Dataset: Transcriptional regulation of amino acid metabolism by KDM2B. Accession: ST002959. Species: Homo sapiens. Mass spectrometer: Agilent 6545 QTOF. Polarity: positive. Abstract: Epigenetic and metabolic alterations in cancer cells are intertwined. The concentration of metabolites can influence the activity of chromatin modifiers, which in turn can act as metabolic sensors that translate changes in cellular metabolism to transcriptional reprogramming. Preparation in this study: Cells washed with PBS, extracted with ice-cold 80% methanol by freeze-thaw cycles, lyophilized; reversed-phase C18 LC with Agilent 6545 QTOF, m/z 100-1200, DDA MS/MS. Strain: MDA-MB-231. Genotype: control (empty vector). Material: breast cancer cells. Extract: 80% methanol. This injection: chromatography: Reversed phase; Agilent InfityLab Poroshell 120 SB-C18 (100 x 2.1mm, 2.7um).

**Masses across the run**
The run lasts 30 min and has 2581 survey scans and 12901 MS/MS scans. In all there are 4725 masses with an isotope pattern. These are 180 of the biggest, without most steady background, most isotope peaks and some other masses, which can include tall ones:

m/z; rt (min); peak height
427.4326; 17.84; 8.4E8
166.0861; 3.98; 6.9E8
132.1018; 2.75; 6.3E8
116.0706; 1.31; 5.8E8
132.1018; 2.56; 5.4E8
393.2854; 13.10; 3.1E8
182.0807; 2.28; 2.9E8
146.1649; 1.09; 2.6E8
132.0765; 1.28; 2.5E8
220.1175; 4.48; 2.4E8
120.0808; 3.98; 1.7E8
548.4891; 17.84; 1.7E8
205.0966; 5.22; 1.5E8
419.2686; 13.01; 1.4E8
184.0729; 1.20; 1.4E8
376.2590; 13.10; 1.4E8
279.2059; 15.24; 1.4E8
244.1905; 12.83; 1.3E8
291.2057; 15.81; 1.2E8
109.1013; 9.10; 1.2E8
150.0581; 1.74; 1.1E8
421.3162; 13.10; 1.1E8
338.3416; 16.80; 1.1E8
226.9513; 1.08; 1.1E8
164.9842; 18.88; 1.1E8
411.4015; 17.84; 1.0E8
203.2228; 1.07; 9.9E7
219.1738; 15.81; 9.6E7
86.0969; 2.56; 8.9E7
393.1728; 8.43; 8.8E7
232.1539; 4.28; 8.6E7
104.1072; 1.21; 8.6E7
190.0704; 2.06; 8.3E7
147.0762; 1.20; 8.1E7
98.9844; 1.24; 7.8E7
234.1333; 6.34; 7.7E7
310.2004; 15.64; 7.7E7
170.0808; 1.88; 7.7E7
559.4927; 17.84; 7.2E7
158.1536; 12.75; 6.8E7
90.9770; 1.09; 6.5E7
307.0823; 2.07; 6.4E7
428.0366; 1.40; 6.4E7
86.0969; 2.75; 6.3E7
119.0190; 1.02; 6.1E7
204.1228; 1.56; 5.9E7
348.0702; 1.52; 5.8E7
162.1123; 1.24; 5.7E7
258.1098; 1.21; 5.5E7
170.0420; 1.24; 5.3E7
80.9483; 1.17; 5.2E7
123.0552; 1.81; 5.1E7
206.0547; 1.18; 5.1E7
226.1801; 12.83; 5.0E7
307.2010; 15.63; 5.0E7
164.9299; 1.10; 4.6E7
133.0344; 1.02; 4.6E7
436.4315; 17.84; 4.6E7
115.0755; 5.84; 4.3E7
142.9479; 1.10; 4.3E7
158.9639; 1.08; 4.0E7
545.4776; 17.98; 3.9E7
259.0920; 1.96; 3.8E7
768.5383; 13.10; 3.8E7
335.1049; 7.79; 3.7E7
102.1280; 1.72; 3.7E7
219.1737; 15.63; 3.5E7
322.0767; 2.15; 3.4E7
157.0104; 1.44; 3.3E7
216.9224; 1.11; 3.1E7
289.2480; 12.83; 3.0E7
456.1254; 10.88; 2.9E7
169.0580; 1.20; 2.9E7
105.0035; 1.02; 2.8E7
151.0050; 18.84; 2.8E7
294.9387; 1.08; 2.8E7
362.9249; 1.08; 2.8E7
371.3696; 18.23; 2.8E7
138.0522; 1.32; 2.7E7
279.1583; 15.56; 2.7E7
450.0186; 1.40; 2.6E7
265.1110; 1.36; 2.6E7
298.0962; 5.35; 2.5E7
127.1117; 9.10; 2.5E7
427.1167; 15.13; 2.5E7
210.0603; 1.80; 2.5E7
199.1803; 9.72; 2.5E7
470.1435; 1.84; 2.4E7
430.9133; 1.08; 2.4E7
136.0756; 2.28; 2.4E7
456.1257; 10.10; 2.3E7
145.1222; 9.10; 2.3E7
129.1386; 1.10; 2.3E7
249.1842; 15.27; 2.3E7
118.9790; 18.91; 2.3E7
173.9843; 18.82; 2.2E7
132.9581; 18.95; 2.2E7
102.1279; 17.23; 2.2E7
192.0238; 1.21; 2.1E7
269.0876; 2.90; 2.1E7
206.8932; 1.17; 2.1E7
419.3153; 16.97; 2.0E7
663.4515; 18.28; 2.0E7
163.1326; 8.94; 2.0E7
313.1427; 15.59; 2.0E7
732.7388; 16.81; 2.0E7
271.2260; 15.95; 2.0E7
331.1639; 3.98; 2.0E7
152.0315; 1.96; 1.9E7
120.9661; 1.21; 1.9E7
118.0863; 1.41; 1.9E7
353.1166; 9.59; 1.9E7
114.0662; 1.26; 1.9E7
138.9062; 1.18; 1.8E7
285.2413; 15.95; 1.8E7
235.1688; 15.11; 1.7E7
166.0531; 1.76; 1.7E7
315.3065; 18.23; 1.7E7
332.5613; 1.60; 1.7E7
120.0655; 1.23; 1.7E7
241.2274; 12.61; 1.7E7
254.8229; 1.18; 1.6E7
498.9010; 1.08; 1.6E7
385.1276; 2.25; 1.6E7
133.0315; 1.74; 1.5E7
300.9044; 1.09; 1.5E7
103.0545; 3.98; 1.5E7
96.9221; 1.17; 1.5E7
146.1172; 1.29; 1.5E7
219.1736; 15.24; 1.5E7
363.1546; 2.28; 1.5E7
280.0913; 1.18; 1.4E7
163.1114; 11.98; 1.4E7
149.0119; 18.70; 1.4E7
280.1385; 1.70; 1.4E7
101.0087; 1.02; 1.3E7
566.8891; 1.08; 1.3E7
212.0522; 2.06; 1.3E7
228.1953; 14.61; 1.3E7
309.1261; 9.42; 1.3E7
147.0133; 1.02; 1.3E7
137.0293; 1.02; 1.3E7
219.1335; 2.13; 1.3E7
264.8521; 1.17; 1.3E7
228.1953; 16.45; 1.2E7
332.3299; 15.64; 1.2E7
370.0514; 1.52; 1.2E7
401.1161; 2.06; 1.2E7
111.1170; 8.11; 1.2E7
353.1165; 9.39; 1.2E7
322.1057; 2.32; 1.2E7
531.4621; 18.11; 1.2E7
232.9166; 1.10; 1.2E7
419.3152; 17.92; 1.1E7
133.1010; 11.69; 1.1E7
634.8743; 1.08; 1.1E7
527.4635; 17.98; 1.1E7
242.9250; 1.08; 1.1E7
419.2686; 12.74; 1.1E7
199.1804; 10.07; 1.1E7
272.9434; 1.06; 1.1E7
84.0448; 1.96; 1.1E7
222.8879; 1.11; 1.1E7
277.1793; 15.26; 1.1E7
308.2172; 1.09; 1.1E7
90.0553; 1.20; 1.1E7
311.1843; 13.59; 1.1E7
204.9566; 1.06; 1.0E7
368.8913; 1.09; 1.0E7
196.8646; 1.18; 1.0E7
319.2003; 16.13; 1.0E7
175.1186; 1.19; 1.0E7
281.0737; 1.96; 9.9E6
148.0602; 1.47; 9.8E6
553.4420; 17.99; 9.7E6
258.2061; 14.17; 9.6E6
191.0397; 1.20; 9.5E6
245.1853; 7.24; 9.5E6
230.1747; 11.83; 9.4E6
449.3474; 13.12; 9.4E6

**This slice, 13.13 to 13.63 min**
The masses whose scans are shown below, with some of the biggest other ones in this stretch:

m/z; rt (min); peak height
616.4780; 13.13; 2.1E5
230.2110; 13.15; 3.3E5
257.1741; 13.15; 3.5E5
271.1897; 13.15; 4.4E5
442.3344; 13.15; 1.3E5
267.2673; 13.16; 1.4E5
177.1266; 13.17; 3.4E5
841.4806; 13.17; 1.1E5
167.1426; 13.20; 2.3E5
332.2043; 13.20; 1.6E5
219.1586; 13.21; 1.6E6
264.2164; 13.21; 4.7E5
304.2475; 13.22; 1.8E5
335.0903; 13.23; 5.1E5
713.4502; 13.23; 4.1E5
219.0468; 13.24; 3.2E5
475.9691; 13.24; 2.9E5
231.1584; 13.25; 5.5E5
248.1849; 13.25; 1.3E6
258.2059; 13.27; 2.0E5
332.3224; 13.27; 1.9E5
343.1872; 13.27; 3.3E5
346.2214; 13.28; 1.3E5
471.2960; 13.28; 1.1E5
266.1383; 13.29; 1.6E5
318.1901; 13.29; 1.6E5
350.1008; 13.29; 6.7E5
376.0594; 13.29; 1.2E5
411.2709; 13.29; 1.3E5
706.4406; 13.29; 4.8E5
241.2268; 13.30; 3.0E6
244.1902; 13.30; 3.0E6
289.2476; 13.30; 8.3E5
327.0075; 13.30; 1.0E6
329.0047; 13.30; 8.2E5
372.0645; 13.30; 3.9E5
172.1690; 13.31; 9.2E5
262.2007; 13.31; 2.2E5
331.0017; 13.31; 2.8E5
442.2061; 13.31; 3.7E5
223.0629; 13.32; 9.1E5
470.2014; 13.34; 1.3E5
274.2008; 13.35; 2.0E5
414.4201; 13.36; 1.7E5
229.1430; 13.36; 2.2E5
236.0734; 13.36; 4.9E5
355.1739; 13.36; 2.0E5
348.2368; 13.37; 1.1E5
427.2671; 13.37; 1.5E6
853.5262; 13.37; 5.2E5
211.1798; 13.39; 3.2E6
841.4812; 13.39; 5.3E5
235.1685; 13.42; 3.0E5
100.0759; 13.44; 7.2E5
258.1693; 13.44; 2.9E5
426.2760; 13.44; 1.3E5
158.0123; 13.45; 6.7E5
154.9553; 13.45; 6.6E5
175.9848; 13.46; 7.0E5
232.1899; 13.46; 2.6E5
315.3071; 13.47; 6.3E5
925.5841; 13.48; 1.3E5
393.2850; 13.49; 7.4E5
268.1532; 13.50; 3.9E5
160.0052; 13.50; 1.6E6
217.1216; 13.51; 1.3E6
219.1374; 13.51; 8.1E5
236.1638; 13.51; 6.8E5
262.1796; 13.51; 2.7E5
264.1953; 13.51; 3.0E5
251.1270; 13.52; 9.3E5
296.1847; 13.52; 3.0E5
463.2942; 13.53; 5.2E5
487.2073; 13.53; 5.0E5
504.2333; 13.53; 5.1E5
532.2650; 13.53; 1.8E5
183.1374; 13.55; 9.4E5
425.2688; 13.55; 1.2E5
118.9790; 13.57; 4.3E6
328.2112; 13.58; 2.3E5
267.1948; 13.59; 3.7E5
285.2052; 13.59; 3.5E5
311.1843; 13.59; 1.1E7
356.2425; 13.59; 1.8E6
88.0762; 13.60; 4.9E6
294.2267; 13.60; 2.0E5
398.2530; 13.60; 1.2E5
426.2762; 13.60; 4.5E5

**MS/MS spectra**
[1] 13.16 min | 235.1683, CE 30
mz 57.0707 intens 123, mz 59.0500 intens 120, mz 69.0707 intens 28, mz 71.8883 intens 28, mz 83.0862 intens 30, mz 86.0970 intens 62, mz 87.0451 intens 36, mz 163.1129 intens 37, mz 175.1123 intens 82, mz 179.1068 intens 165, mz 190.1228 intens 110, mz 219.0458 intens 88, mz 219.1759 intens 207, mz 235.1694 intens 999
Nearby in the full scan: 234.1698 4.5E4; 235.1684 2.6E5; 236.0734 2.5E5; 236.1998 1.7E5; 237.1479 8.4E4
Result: Precursor loses C4H8 to 179.1068. Small ions: 163.1129 C11H15O+, 86.0970 C5H12N+, 83.0862 C6H11+, 69.0707 C5H9+, 57.0707 C4H9+.

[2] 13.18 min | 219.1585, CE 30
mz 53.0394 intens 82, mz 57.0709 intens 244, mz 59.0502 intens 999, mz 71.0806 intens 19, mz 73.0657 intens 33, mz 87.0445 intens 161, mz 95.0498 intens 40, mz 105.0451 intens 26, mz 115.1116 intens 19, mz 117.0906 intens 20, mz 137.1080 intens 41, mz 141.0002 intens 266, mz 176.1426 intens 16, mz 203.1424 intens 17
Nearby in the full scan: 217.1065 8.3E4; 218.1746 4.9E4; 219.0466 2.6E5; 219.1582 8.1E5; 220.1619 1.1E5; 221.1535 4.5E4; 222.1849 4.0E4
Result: Best ion formula, uncertain: C11H23O4+. This ion alone may not settle the call. Confidence 0.73.
Annotated peaks: 87.0445 C4H7O2+; 59.0502 C3H7O+; 57.0709 C4H9+; 53.0394 C4H5+

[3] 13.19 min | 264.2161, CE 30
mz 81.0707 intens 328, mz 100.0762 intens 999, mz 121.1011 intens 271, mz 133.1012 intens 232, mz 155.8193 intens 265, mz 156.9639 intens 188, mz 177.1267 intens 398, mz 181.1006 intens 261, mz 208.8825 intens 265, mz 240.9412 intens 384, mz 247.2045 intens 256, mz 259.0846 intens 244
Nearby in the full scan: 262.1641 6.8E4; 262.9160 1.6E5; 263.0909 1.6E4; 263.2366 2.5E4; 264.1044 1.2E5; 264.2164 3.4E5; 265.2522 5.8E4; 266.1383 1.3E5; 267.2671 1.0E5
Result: Best ion formula, uncertain: C13H30NO4+. A better scan would help confirm this. Some main peaks are unassigned, so the spectrum may be mixed.

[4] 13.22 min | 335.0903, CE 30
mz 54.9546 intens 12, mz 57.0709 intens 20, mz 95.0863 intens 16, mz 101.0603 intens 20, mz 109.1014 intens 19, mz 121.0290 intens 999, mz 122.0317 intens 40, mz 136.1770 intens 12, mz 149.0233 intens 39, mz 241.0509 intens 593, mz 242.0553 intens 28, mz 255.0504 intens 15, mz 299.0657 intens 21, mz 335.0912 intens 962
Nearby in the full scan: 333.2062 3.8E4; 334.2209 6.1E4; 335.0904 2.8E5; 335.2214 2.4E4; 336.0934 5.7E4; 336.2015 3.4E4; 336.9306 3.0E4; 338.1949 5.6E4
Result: Best ion formula, uncertain: C20H15O5+. Confidence 0.84.
Annotated peaks: 335.0912 precursor; 241.0509 C14H9O4+; 121.0290 C7H5O2+

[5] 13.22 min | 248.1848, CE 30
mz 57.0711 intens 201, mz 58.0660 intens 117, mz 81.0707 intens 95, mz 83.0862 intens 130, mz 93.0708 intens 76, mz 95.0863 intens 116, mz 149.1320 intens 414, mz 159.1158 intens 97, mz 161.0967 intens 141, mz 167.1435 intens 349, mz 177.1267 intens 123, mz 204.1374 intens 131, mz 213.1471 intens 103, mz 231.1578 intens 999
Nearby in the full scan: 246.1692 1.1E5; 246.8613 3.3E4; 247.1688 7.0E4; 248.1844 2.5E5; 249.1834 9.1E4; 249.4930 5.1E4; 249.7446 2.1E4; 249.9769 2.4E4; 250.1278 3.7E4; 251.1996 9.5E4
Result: The ion is C12H26NO4+. Confidence 1.00.
Annotated peaks: 167.1435 C11H19O+; 149.1320 C11H17+; 95.0863 C7H11+; 93.0708 C7H9+; 83.0862 C6H11+; 81.0707 C6H9+; 57.0711 C4H9+

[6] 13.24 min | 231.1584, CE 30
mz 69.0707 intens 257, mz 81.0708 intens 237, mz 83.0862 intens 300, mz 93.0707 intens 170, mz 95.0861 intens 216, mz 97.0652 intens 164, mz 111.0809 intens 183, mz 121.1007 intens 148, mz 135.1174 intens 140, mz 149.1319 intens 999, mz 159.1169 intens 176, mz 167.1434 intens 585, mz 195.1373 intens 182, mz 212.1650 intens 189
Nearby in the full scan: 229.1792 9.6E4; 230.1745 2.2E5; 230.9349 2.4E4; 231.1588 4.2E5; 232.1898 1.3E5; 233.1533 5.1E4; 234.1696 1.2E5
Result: The ion is C12H23O4+. Confidence 1.00.
Annotated peaks: 167.1434 C11H19O+; 159.1169 C12H15+; 135.1174 C10H15+; 121.1007 C9H13+; 111.0809 C7H11O+; 97.0652 C6H9O+; 95.0861 C7H11+; 93.0707 C7H9+; 83.0862 C6H11+; 81.0708 C6H9+; 69.0707 C5H9+

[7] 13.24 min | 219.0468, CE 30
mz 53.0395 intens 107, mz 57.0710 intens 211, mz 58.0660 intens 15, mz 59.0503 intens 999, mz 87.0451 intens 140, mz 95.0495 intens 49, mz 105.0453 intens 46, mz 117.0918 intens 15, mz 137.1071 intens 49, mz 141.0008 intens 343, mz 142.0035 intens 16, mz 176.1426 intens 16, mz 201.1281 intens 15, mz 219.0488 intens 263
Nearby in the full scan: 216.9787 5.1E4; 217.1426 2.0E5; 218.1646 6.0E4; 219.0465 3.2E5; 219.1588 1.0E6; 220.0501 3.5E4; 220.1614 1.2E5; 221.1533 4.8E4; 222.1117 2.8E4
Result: The ion is C12H11O2S+. A better scan would help confirm this. The spectrum may be mixed.

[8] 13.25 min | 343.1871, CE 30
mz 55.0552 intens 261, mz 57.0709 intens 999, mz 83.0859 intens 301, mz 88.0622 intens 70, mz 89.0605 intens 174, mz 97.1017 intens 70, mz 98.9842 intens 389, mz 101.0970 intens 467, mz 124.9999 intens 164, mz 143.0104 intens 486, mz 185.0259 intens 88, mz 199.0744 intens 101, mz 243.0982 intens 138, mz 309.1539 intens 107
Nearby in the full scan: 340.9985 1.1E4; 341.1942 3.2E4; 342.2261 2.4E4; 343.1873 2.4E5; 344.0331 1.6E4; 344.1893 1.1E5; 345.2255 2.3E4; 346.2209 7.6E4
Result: Small ions: 101.0970 C6H13O+, 97.1017 C7H13+, 89.0605 C4H9O2+, 83.0859 C6H11+.

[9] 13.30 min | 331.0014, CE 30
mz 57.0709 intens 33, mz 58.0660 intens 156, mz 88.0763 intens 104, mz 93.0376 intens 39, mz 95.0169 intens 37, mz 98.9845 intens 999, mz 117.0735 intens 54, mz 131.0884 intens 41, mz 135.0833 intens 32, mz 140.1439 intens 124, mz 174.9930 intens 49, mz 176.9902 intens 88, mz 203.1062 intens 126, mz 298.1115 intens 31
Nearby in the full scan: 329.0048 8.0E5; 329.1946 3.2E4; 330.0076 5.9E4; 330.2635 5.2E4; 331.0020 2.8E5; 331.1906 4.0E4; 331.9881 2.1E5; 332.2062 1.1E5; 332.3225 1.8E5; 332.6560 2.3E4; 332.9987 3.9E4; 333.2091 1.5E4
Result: Small ions: 88.0763 C4H10NO+.

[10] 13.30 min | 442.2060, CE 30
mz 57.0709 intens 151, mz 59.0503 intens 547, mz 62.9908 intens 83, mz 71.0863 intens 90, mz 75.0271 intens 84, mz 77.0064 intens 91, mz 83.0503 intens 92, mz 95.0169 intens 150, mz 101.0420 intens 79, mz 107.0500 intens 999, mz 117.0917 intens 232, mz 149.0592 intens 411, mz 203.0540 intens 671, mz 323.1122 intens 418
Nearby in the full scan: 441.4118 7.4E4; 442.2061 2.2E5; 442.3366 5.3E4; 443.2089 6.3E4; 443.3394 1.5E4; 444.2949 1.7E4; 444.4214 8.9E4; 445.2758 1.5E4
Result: Small ions: 117.0917 C6H13O2+, 107.0500 C7H7O+, 71.0863 C5H11+.

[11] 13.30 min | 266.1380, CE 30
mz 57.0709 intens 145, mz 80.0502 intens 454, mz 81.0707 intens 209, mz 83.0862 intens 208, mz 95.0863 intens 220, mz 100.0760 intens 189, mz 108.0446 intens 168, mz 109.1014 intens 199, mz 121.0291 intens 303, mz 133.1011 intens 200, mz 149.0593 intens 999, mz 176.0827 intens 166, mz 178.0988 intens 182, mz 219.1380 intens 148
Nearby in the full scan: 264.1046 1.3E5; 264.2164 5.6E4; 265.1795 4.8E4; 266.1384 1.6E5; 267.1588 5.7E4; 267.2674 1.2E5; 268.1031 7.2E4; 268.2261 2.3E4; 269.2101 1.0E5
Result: The ion is C14H20NO4+. Confidence 0.98.
Annotated peaks: 178.0988 C11H14O2+•; 149.0593 C9H9O2+; 133.1011 C10H13+; 121.0291 C7H5O2+; 109.1014 C8H13+; 108.0446 C6H6NO+; 100.0760 C5H10NO+; 95.0863 C7H11+; 83.0862 C6H11+; 81.0707 C6H9+; 80.0502 C5H6N+; 57.0709 C4H9+

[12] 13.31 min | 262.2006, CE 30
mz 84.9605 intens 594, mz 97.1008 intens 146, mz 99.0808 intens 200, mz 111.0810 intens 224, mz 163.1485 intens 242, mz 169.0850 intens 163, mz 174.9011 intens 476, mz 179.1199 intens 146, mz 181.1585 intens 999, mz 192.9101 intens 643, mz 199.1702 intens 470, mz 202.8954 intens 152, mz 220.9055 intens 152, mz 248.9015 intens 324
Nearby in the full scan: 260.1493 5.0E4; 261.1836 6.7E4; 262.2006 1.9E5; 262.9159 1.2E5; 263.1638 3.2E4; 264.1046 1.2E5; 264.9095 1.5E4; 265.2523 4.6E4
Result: Ion C13H28NO4+, likely [M+NH4]+ of C13H24O4; structure open. Confidence 0.83.
Annotated peaks: 199.1702 C12H23O2+; 181.1585 C12H21O+; 163.1485 C12H19+; 111.0810 C7H11O+; 99.0808 C6H11O+; 97.1008 C7H13+

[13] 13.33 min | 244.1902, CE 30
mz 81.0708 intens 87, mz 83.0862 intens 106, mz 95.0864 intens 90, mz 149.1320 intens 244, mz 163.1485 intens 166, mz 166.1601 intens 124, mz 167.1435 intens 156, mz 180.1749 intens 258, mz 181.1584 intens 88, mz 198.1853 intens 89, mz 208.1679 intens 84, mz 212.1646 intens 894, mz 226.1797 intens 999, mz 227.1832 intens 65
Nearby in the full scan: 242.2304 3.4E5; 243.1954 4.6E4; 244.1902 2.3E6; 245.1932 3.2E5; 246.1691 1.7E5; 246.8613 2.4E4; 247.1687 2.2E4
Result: Ion C13H26NO3+, likely [M+H]+ of C13H25NO3; structure open. Confidence 0.80.
Annotated peaks: 212.1646 C12H22NO2+; 198.1853 C12H24NO+; 180.1749 C12H22N+; 167.1435 C11H19O+; 166.1601 C11H20N+; 163.1485 C12H19+; 95.0864 C7H11+; 83.0862 C6H11+; 81.0708 C6H9+

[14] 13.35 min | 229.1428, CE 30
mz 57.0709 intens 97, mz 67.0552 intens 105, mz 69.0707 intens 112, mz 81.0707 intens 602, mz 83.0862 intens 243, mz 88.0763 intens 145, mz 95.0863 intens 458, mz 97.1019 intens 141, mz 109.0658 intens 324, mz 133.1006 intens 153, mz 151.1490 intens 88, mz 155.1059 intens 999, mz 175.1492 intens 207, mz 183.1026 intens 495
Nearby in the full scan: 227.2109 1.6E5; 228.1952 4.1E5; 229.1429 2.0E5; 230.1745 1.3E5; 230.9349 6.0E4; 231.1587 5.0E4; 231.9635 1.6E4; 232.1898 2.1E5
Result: Ion C12H21O4+, likely [M+H]+ of C12H20O4; structure open. Confidence 0.99.
Annotated peaks: 183.1026 C10H15O3+; 151.1490 C11H19+; 109.0658 C7H9O+; 97.1019 C7H13+; 95.0863 C7H11+; 83.0862 C6H11+; 81.0707 C6H9+; 69.0707 C5H9+; 67.0552 C5H7+; 57.0709 C4H9+

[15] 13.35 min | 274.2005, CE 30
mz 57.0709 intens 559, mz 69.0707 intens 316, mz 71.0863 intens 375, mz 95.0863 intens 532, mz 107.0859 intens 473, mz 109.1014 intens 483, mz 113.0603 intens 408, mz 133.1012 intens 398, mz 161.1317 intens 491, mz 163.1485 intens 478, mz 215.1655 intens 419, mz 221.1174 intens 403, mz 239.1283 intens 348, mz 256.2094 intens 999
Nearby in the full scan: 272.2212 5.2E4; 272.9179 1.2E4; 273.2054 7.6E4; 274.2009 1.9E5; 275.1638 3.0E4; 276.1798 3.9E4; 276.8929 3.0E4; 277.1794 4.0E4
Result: Best ion formula, uncertain: C14H28NO4+. Confidence 0.79.
Annotated peaks: 215.1655 C12H23O3+; 163.1485 C12H19+; 133.1012 C10H13+; 113.0603 C6H9O2+; 109.1014 C8H13+; 107.0859 C8H11+; 95.0863 C7H11+; 71.0863 C5H11+; 69.0707 C5H9+; 57.0709 C4H9+

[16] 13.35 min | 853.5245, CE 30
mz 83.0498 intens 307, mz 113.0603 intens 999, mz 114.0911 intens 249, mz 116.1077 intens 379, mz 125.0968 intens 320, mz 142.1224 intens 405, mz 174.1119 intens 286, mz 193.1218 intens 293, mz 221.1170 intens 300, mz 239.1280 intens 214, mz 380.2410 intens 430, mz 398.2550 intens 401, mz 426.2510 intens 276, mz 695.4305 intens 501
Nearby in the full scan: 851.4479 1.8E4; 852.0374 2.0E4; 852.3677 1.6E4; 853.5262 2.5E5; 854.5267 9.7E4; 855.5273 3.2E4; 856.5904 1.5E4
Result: Small ions: 125.0968 C8H13O+, 116.1077 C6H14NO+, 113.0603 C6H9O2+, 83.0498 C5H7O+.

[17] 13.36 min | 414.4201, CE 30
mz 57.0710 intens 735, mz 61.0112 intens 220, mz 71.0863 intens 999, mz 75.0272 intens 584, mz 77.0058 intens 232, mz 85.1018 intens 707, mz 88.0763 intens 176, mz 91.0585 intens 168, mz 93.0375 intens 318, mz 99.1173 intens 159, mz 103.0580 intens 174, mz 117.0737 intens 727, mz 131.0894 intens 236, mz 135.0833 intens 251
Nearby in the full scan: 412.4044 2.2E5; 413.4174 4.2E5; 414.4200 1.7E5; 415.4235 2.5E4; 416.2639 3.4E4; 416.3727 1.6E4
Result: Small ions: 99.1173 C7H15+, 88.0763 C4H10NO+, 85.1018 C6H13+, 71.0863 C5H11+.

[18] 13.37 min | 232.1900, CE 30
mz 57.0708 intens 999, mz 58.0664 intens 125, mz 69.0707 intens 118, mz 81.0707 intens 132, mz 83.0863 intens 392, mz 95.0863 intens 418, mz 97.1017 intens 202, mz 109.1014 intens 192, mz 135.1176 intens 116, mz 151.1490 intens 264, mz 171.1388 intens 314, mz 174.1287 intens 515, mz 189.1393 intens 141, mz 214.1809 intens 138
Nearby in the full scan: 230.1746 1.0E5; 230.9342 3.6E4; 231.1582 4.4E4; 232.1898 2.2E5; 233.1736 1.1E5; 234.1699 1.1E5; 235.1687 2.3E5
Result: Precursor loses H2O to 214.1809. Small ions: 171.1388 C10H19O2+, 97.1017 C7H13+, 83.0863 C6H11+, 69.0707 C5H9+.

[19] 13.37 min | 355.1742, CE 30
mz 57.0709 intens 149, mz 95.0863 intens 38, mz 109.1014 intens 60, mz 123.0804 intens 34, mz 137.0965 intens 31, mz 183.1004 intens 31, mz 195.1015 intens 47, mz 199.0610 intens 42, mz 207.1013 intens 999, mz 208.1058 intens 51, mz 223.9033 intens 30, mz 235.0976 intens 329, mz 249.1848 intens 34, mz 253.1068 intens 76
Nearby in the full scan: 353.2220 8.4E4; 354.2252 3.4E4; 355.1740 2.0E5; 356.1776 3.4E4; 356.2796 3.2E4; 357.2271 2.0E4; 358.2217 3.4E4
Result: Ion C18H27O7+, likely [M+H]+ of C18H26O7; structure open. Confidence 0.80.
Annotated peaks: 235.0976 C13H15O4+; 207.1013 C12H15O3+; 199.0610 C9H11O5+; 195.1015 C11H15O3+; 109.1014 C8H13+; 57.0709 C4H9+

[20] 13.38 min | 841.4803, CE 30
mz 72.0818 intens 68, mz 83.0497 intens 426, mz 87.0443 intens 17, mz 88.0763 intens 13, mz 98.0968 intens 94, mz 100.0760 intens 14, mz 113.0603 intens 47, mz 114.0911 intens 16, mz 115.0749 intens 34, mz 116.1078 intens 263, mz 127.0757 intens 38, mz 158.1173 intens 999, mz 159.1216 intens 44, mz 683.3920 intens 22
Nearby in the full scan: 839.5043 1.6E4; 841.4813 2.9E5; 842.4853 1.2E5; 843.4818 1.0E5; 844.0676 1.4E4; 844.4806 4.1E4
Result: Small ions: 116.1078 C6H14NO+, 98.0968 C6H12N+, 83.0497 C5H7O+.

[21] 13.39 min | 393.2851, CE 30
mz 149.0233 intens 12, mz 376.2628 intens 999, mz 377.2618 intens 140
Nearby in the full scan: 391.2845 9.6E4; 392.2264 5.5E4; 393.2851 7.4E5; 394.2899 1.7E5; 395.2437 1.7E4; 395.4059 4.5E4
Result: Best ion formula, uncertain: C21H37N4O3+. This ion alone may not settle the call.

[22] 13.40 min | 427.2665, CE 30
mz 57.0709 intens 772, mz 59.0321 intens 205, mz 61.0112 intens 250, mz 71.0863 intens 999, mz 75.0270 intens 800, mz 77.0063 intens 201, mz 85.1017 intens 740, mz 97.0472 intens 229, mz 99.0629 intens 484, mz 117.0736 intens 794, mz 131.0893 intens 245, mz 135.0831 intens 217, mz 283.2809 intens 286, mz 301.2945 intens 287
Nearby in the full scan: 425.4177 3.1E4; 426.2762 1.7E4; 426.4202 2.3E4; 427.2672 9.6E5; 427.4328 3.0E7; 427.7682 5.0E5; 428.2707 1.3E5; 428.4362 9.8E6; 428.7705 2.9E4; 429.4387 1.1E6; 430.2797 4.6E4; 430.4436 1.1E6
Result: Small ions: 85.1017 C6H13+, 71.0863 C5H11+. The spectrum may be mixed.

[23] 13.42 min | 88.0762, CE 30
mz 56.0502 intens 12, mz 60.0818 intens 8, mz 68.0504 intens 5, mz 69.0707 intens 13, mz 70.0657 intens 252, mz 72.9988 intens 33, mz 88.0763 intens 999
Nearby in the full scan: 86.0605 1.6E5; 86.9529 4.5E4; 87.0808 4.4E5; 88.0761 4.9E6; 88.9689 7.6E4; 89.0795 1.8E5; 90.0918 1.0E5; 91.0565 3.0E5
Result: The ion is C4H10NO+. Confidence 0.92.
Ranked candidates: Diethanolamine, OCCNCCO as [M+H-H2O]+ (28%); 1,2-dimethylaziridin-2-ol, CN1CC1(C)O as [M+H]+ (5%); 2-(1-Aziridinyl)ethanol, OCCN1CC1 as [M+H]+ (4%); other (63%)
Annotated peaks: 88.0763 precursor; 70.0657 C4H8N+; 56.0502 C3H6N+

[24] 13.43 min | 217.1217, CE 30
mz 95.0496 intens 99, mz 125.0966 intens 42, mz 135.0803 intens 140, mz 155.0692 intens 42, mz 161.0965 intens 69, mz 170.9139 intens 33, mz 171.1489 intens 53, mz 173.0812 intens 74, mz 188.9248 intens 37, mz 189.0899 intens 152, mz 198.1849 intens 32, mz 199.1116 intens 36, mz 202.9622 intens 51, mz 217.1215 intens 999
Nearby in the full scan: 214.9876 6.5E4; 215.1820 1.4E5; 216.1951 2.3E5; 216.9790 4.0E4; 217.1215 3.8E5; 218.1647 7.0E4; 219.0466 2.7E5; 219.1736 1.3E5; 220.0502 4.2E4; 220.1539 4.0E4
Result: Precursor loses H2O to 199.1116. Small ions: 125.0966 C8H13O+, 95.0496 C6H7O+.

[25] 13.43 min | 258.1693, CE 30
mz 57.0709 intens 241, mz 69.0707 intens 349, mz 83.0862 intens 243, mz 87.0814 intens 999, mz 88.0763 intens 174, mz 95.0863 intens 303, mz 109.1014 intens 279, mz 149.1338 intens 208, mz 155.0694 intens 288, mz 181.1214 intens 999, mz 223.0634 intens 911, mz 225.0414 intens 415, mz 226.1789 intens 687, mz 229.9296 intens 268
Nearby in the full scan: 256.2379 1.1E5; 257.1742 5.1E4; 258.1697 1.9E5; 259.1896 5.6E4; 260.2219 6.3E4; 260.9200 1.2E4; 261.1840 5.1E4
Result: Ion C13H24NO4+, likely [M+NH4]+ of C13H20O4; structure open. Confidence 0.90.
Annotated peaks: 149.1338 C11H17+; 109.1014 C8H13+; 95.0863 C7H11+; 87.0814 C5H11O+; 83.0862 C6H11+; 69.0707 C5H9+; 57.0709 C4H9+

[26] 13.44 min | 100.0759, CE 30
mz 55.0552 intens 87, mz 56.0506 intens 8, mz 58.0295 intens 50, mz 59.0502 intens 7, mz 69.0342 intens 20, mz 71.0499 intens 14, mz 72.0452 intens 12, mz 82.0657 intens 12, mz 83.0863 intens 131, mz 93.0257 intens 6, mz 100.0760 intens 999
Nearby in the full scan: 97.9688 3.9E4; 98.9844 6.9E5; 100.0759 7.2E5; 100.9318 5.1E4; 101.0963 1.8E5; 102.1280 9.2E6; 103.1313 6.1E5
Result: Best ion formula, uncertain: C5H10NO+. Confidence 0.85.
Annotated peaks: 100.0760 precursor; 82.0657 C5H8N+; 72.0452 C3H6NO+; 71.0499 C4H7O+; 69.0342 C4H5O+; 59.0502 C3H7O+; 58.0295 C2H4NO+; 56.0506 C3H6N+; 55.0552 C4H7+

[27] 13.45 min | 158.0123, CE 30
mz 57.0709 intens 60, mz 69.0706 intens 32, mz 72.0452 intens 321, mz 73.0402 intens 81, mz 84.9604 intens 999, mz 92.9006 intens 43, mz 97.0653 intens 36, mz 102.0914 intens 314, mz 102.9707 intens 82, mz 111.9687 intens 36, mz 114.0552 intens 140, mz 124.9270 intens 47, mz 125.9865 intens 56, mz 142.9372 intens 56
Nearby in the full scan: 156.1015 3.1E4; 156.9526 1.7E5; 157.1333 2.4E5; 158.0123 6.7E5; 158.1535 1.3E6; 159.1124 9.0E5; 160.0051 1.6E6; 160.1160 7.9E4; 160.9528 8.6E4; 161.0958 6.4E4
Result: Not annotated. The spectrum may be mixed.

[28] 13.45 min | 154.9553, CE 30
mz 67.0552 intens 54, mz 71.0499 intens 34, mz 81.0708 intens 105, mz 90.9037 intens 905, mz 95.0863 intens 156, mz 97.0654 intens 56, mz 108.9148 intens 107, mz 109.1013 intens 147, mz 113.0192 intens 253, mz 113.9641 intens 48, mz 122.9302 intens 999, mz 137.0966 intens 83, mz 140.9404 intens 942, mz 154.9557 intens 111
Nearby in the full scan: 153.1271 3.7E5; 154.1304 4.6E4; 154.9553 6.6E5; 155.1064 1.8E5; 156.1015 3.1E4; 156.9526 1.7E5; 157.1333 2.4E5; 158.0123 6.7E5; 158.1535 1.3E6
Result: Precursor loses CH4O to 122.9302, C2H6O to 108.9148.

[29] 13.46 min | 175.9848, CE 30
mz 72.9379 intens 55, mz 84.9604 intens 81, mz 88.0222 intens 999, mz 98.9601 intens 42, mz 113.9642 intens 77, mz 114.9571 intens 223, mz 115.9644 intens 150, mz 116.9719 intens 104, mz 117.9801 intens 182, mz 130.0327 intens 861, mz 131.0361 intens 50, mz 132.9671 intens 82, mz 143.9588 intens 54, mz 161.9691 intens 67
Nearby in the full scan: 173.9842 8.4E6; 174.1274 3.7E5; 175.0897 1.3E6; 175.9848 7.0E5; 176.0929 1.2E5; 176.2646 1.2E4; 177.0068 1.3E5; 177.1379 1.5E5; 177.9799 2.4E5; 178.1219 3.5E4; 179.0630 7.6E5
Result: Likely inorganic or metal-containing ion. Confidence 0.80.

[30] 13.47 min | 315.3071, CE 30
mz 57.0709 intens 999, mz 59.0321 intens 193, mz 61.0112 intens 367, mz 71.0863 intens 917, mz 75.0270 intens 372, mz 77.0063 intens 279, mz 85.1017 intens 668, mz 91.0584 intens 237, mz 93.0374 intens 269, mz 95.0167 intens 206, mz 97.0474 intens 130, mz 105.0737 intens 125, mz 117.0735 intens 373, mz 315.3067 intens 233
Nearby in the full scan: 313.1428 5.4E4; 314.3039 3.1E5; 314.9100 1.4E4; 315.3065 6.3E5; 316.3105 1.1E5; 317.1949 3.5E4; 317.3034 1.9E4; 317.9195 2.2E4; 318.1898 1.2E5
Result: Small ions: 85.1017 C6H13+, 71.0863 C5H11+.

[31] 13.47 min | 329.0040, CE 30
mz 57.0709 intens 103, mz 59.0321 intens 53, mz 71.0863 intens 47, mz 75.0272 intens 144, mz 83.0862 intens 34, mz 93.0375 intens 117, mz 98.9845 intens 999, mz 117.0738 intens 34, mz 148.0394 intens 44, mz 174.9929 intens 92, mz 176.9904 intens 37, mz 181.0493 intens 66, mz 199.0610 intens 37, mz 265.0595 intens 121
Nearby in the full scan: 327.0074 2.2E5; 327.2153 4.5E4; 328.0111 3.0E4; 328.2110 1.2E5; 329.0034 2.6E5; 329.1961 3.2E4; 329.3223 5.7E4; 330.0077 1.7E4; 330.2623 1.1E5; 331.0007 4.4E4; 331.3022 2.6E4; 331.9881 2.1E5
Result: Best ion formula, uncertain: C9H19Cl3O4P+. The selected precursor is its M+2 isotope peak. Confidence 0.70.

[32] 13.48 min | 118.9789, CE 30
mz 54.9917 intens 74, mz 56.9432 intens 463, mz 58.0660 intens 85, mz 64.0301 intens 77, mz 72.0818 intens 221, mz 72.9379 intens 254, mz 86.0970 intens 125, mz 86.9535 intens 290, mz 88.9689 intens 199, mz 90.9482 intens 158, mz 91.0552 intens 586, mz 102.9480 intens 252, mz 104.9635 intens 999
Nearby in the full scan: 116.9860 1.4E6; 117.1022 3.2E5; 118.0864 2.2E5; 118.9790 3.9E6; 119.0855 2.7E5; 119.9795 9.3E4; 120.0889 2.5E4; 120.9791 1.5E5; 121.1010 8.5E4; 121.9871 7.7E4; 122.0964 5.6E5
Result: Likely inorganic or metal-containing ion. Confidence 0.80.

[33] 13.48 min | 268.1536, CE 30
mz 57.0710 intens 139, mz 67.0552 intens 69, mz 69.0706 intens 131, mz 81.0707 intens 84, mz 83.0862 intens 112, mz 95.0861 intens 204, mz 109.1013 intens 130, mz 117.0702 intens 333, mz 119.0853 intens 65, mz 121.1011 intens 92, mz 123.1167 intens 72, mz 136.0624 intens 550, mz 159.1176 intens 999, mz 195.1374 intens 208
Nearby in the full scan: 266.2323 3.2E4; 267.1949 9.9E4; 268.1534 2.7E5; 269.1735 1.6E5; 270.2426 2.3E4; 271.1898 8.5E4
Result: Best ion formula, uncertain: C14H22NO4+. Confidence 0.81.
Annotated peaks: 159.1176 C12H15+; 123.1167 C9H15+; 121.1011 C9H13+; 119.0853 C9H11+; 117.0702 C9H9+; 109.1013 C8H13+; 95.0861 C7H11+; 83.0862 C6H11+; 81.0707 C6H9+; 69.0706 C5H9+; 67.0552 C5H7+; 57.0710 C4H9+

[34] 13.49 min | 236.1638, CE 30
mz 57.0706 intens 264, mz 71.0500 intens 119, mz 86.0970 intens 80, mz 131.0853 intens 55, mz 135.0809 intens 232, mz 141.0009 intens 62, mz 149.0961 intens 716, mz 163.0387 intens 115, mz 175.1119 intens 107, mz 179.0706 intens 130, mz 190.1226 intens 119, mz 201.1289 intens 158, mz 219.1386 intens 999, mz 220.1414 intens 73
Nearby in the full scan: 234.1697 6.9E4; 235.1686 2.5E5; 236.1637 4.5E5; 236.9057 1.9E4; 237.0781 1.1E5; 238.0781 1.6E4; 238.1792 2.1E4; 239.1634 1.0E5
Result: Ion C14H22NO2+, likely [M+NH4]+ of C14H18O2; structure open. Confidence 0.95.
Annotated peaks: 219.1386 C14H19O2+; 201.1289 C14H17O+; 190.1226 C12H16NO+; 175.1119 C12H15O+; 149.0961 C10H13O+; 135.0809 C9H11O+; 131.0853 C10H11+; 71.0500 C4H7O+; 57.0706 C4H9+

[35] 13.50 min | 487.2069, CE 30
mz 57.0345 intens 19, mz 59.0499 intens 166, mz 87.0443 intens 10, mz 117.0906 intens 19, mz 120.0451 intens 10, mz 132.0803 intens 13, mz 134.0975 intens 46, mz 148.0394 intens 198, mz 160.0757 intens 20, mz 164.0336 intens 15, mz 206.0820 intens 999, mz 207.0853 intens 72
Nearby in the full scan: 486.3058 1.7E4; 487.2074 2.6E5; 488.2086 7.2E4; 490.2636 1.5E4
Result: Small ions: 59.0499 C3H7O+. Formula candidates: C26H35N2O3S2+, score 0.12.

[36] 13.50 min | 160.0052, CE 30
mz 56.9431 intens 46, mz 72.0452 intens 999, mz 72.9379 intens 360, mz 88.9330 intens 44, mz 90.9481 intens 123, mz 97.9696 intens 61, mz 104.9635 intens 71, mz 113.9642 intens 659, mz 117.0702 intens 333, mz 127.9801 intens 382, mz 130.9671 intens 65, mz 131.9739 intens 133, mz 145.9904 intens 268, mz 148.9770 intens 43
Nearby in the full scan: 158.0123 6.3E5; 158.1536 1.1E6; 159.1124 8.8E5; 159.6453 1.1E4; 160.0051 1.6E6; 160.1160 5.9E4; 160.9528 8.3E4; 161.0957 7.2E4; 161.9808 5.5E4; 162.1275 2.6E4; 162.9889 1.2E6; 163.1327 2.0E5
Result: Likely inorganic or metal-containing ion. Confidence 0.80.

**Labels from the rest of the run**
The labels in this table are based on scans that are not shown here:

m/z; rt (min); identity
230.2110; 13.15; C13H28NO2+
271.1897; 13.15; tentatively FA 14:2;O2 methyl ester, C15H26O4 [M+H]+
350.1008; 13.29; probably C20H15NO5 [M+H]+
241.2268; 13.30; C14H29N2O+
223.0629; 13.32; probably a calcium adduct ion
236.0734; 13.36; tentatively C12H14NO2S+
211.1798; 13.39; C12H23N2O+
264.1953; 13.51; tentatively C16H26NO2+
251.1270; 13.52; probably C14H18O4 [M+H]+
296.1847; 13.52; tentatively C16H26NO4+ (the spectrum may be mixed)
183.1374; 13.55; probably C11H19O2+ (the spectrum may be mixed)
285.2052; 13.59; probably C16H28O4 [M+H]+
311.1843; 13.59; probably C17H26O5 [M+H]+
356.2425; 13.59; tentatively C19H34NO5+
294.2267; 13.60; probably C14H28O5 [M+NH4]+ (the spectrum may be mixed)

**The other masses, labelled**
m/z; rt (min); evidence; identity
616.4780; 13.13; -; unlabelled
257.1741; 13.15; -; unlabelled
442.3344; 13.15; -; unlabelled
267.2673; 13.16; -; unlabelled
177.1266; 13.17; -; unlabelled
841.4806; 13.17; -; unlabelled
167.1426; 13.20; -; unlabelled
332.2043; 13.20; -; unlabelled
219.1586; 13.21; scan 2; tentatively C11H23O4+
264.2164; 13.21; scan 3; tentatively C13H30NO4+ (the spectrum may be mixed)
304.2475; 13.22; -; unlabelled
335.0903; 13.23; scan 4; tentatively C20H15O5+
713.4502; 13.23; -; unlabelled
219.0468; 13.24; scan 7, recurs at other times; probably C12H11O2S+ (the spectrum may be mixed) (perhaps background, or a peak's tail)
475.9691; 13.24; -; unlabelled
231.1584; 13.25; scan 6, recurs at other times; C12H23O4+ (perhaps background, or a peak's tail)
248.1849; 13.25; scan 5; C12H26NO4+
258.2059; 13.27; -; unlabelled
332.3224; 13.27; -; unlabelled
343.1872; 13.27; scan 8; unlabelled
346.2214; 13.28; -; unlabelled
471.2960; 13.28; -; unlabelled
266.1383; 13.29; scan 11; C14H20NO4+
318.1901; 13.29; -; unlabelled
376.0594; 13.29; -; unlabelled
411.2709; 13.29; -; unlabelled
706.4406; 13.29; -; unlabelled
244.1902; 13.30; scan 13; probably C13H25NO3 [M+H]+
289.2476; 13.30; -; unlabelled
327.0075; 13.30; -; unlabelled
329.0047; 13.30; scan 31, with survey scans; probably an isotope peak of 327.0075
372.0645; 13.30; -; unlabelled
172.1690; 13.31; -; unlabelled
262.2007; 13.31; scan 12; probably C13H24O4 [M+NH4]+
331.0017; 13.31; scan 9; unlabelled
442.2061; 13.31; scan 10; unlabelled
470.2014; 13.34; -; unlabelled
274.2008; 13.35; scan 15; tentatively C14H28NO4+
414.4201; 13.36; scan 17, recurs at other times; unlabelled (perhaps background, or a peak's tail)
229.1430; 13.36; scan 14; probably C12H20O4 [M+H]+
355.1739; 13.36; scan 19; probably C18H26O7 [M+H]+
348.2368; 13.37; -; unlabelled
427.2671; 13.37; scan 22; unlabelled
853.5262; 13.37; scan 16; unlabelled
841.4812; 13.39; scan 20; unlabelled
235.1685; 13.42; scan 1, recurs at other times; unlabelled (perhaps background, or a peak's tail)
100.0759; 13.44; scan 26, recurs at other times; tentatively C5H10NO+ (perhaps background, or a peak's tail)
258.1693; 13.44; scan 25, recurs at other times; probably C13H20O4 [M+NH4]+ (perhaps background, or a peak's tail)
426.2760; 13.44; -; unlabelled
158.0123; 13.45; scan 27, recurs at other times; unlabelled (perhaps background, or a peak's tail)
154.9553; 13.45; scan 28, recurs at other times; unlabelled (perhaps background, or a peak's tail)
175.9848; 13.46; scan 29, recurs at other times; probably an inorganic or metal-containing ion (perhaps background, or a peak's tail)
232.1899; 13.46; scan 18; unlabelled
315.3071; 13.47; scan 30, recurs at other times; unlabelled (perhaps background, or a peak's tail)
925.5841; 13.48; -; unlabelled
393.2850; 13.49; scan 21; tentatively C21H37N4O3+
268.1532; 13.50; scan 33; tentatively C14H22NO4+
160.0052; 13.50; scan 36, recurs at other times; probably an inorganic or metal-containing ion (perhaps background, or a peak's tail)
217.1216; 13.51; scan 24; unlabelled
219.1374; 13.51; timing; probably [M+H]+ of the molecule that gives 236.1638 (C14H18O2)
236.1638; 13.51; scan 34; probably C14H18O2 [M+NH4]+
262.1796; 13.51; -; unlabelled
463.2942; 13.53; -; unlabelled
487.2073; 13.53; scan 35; unlabelled
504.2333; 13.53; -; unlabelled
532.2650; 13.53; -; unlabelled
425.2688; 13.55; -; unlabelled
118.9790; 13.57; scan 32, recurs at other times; probably an inorganic or metal-containing ion (perhaps background, or a peak's tail)
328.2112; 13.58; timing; probably [M+NH4]+ of the molecule that gives 311.1843 (C17H26O5)
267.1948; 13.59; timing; probably [M+H-H2O]+ of the molecule that gives 285.2052 (C16H28O4)
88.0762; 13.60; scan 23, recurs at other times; C4H10NO+ (perhaps background, or a peak's tail)
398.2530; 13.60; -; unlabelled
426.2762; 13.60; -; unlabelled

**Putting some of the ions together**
- At 13.51 min, 2 masses probably come from one molecule, C14H18O2: 236.1638 [M+NH4]+ and 219.1374 [M+H]+.
- At 13.59 min, 2 masses probably come from one molecule, C17H26O5: 311.1843 [M+H]+ and 328.2112 [M+NH4]+.
- At 13.59 min, 2 masses probably come from one molecule, C16H28O4: 285.2052 [M+H]+ and 267.1948 [M+H-H2O]+.